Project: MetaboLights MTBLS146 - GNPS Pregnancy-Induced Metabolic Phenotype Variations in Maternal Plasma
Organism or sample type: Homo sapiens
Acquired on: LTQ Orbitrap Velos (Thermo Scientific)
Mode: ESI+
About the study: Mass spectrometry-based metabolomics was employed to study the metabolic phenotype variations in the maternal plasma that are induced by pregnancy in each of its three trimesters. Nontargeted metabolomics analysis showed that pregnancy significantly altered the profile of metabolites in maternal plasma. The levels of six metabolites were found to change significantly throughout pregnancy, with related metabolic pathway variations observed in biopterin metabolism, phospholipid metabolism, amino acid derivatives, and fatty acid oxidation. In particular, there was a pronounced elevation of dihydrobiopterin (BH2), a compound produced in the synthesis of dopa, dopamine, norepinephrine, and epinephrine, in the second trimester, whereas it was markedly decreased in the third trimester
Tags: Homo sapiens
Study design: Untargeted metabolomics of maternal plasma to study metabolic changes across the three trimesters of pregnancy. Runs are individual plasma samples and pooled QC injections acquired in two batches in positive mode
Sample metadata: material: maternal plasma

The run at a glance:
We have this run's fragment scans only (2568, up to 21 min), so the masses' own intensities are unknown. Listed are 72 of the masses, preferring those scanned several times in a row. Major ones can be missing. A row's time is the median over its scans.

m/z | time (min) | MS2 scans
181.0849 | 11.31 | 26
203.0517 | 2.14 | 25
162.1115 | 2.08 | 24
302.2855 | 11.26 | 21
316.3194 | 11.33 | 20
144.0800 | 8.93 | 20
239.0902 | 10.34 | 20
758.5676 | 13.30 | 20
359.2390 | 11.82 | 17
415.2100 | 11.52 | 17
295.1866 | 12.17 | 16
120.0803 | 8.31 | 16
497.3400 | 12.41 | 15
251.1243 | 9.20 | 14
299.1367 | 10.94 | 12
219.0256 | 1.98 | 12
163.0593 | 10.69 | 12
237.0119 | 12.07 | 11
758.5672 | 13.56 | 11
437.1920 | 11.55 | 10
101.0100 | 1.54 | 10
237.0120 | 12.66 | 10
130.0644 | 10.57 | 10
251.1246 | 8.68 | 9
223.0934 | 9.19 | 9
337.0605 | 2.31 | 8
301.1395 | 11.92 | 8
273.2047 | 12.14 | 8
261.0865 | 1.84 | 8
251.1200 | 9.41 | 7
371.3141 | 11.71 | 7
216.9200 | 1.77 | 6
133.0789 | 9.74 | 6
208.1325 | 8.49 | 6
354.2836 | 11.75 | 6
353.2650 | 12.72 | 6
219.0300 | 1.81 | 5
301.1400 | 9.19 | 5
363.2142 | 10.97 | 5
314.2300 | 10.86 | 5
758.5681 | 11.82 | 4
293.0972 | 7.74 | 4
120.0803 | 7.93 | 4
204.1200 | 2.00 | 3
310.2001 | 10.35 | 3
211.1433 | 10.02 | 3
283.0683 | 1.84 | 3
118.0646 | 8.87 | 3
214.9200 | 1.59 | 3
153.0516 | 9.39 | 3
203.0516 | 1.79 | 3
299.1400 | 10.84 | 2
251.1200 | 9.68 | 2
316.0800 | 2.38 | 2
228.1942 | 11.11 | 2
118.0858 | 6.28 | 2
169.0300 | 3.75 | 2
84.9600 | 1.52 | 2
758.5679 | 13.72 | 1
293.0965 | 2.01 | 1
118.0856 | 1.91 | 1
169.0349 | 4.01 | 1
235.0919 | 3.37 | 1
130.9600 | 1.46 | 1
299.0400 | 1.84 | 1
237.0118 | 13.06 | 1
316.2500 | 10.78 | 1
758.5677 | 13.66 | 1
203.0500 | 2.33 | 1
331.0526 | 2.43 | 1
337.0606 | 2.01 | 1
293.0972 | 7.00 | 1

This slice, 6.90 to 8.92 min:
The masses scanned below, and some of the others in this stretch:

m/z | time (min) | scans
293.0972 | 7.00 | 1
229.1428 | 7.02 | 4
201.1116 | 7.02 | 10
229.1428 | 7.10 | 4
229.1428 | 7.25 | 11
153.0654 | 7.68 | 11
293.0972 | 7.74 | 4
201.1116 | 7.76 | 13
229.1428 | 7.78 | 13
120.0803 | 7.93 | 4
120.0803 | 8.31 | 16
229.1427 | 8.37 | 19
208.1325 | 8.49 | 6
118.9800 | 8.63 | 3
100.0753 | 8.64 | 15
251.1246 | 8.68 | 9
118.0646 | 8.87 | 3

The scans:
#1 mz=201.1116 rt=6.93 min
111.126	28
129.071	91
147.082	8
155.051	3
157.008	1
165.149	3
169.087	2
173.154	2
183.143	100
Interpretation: Ion formula probably C10H17O4+. A better scan would help confirm this. Some main peaks are unassigned, so the spectrum may be mixed.

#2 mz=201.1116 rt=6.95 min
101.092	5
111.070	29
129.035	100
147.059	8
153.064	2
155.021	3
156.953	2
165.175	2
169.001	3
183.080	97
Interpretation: Ion formula probably C10H17O4+. A better scan would help confirm this. Some main peaks are unassigned, so the spectrum may be mixed.

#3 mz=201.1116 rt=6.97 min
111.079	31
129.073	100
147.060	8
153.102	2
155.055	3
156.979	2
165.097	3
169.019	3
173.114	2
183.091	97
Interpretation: Ion formula probably C10H17O4+. A better scan would help confirm this. Some main peaks are unassigned, so the spectrum may be mixed.

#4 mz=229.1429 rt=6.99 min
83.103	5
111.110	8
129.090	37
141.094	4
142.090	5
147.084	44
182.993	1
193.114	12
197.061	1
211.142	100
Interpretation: Ion C12H21O4+, likely [M+H]+ of C12H20O4; structure open. Some main peaks are unassigned, so the spectrum may be mixed.

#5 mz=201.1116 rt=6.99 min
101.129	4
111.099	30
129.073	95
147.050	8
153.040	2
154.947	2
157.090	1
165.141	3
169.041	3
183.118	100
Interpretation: Ion formula probably C10H17O4+. A better scan would help confirm this. Some main peaks are unassigned, so the spectrum may be mixed.

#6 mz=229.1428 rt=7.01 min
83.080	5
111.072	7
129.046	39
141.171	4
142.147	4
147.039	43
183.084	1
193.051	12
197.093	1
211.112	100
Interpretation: Ion formula probably C12H21O4+. A better scan would help confirm this. Some main peaks are unassigned, so the spectrum may be mixed.

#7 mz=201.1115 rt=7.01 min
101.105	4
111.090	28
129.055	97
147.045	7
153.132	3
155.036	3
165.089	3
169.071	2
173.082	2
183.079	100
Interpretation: Ion formula probably C10H17O4+. A better scan would help confirm this. Some main peaks are unassigned, so the spectrum may be mixed.

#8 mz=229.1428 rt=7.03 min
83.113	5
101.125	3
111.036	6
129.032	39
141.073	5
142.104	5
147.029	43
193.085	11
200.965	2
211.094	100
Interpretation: Ion formula probably C12H21O4+. A better scan would help confirm this. Some main peaks are unassigned, so the spectrum may be mixed.

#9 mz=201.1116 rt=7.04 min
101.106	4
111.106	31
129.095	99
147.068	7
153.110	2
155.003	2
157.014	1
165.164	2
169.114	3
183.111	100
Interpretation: Ion formula probably C10H17O4+. A better scan would help confirm this. Some main peaks are unassigned, so the spectrum may be mixed.

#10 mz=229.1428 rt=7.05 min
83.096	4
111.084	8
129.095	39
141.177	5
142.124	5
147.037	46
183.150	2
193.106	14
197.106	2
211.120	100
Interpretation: Ion formula probably C12H21O4+. A better scan would help confirm this. Some main peaks are unassigned, so the spectrum may be mixed.

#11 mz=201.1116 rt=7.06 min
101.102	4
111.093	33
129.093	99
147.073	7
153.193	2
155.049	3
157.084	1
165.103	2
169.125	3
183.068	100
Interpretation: Ion formula probably C10H17O4+. A better scan would help confirm this. Some main peaks are unassigned, so the spectrum may be mixed.

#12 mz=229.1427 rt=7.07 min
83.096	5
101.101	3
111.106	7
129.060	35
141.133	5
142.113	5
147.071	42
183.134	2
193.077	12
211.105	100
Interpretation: Ion formula probably C12H21O4+. A better scan would help confirm this. Some main peaks are unassigned, so the spectrum may be mixed.

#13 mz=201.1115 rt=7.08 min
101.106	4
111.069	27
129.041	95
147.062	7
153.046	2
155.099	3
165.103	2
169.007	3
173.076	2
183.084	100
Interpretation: Ion formula probably C10H17O4+. A better scan would help confirm this. Some main peaks are unassigned, so the spectrum may be mixed.

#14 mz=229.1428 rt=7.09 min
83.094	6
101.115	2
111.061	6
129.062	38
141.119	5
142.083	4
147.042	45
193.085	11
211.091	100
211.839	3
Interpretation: Ion formula probably C12H21O4+. A better scan would help confirm this. Some main peaks are unassigned, so the spectrum may be mixed.

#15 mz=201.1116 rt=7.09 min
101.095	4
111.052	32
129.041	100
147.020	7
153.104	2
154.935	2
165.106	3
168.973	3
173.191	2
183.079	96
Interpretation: Ion formula probably C10H17O4+. A better scan would help confirm this. Some main peaks are unassigned, so the spectrum may be mixed.

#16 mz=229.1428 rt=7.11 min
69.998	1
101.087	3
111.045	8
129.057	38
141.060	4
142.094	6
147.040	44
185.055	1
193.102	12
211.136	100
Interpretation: Ion formula probably C12H21O4+. A better scan would help confirm this.

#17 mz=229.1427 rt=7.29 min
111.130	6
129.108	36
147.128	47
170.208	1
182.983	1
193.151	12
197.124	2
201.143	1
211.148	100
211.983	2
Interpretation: Ion formula probably C12H21O4+. A better scan would help confirm this. Some main peaks are unassigned, so the spectrum may be mixed.

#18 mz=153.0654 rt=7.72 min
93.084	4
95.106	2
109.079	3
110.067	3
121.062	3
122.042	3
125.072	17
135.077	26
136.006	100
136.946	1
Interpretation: Ion formula probably C7H9N2O2+. A better scan would help confirm this. Some main peaks are unassigned, so the spectrum may be mixed.

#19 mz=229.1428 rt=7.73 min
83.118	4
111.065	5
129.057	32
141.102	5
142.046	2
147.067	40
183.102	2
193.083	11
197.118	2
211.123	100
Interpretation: Ion formula probably C12H21O4+. A better scan would help confirm this. Some main peaks are unassigned, so the spectrum may be mixed.

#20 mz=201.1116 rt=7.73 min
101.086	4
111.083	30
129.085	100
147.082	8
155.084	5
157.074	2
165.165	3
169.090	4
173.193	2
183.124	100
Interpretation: Ion formula probably C10H17O4+. A better scan would help confirm this. Some main peaks are unassigned, so the spectrum may be mixed.

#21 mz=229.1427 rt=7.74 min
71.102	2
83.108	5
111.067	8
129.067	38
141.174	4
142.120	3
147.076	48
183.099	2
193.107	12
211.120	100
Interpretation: Ion formula probably C12H21O4+. A better scan would help confirm this. Some main peaks are unassigned, so the spectrum may be mixed.

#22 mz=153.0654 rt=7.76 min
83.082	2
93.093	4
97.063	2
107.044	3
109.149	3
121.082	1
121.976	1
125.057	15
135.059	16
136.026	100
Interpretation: Ion formula probably C7H9N2O2+. A better scan would help confirm this.

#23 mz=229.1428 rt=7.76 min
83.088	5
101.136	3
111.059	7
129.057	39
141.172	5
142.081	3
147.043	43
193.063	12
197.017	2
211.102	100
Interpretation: Ion formula probably C12H21O4+. A better scan would help confirm this. Some main peaks are unassigned, so the spectrum may be mixed.

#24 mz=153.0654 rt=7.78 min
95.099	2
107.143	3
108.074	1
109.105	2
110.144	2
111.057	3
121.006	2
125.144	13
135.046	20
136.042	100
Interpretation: Ion formula probably C7H9N2O2+. A better scan would help confirm this.

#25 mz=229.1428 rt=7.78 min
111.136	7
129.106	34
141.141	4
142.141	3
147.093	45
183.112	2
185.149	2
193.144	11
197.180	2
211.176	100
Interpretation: Ion formula probably C12H21O4+. A better scan would help confirm this. Some main peaks are unassigned, so the spectrum may be mixed.

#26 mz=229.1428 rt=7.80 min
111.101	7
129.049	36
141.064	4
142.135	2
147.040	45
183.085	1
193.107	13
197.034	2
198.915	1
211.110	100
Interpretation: Ion formula probably C12H21O4+. A better scan would help confirm this. Some main peaks are unassigned, so the spectrum may be mixed.

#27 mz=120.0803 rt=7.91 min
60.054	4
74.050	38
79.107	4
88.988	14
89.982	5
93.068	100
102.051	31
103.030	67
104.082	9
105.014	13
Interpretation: Ion formula probably C8H10N+. A better scan would help confirm this. Some main peaks are unassigned, so the spectrum may be mixed.

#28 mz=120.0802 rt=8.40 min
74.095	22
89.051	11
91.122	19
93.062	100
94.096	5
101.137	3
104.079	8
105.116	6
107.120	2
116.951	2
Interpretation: Ion formula probably C8H10N+. A better scan would help confirm this. Some main peaks are unassigned, so the spectrum may be mixed.

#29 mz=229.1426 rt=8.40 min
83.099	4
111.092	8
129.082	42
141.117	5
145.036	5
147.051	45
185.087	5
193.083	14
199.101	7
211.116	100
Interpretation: Ion formula probably C12H21O4+. A better scan would help confirm this. Some main peaks are unassigned, so the spectrum may be mixed.

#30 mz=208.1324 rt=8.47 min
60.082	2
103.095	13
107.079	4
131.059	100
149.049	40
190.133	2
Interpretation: Ion formula probably C12H18NO2+. A better scan would help confirm this. Some main peaks are unassigned, so the spectrum may be mixed.

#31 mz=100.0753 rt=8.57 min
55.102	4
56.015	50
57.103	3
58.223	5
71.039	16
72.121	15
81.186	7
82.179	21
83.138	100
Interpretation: Composition C5H10NO+; not identified further. A better scan would help confirm this. Some main peaks are unassigned, so the spectrum may be mixed.

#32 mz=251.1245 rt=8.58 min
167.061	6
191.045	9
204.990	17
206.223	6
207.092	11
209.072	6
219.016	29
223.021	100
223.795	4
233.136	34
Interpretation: Composition C12H20NaO4+; not identified further. This ion alone may not settle the call. Some main peaks are unassigned, so the spectrum may be mixed.

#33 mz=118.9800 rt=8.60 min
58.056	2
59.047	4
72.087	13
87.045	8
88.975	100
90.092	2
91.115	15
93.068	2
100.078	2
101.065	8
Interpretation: Reads as inorganic or metal-containing ion. A better scan would help confirm this.

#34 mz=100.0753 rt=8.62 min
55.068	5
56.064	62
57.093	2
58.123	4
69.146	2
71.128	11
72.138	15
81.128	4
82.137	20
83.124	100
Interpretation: Ion formula probably C5H10NO+. A better scan would help confirm this. Some main peaks are unassigned, so the spectrum may be mixed.

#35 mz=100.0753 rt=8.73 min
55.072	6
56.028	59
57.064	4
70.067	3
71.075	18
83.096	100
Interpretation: Ion formula probably C5H10NO+. A better scan would help confirm this. Some main peaks are unassigned, so the spectrum may be mixed.

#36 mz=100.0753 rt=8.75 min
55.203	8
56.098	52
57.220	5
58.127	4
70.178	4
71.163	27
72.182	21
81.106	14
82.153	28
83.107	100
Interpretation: Ion formula probably C5H10NO+. A better scan would help confirm this. Some main peaks are unassigned, so the spectrum may be mixed.

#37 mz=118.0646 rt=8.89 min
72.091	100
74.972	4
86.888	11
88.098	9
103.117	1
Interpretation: Ion formula probably C8H8N+. A better scan would help confirm this. Some main peaks are unassigned, so the spectrum may be mixed.

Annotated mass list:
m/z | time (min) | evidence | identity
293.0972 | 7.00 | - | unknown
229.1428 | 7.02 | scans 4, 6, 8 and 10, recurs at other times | probably C12H20O4 [M+H]+ (the spectrum may be mixed) (perhaps background, or a peak's tail)
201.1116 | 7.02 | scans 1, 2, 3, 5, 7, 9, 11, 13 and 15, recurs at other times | tentatively C10H17O4+ (the spectrum may be mixed) (perhaps background, or a peak's tail)
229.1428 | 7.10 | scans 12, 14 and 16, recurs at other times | tentatively C12H21O4+ (the spectrum may be mixed) (perhaps background, or a peak's tail)
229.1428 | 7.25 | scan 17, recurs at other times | tentatively C12H21O4+ (the spectrum may be mixed) (perhaps background, or a peak's tail)
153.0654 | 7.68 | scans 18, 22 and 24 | tentatively C7H9N2O2+ (the spectrum may be mixed)
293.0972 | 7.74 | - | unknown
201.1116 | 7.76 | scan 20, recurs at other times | tentatively C10H17O4+ (the spectrum may be mixed) (perhaps background, or a peak's tail)
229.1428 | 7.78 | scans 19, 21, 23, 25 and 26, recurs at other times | tentatively C12H21O4+ (the spectrum may be mixed) (perhaps background, or a peak's tail)
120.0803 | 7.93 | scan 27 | tentatively C8H10N+ (the spectrum may be mixed)
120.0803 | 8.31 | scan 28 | tentatively C8H10N+ (the spectrum may be mixed)
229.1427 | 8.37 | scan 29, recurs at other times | tentatively C12H21O4+ (the spectrum may be mixed) (perhaps background, or a peak's tail)
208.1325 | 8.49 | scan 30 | tentatively C12H18NO2+ (the spectrum may be mixed)
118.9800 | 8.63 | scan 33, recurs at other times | probably an inorganic or metal-containing ion (perhaps background, or a peak's tail)
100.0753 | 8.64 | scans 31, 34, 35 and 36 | probably C5H10NO+ (the spectrum may be mixed)
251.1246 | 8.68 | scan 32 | probably C12H20NaO4+ (the spectrum may be mixed)
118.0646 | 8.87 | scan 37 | tentatively C8H8N+ (the spectrum may be mixed)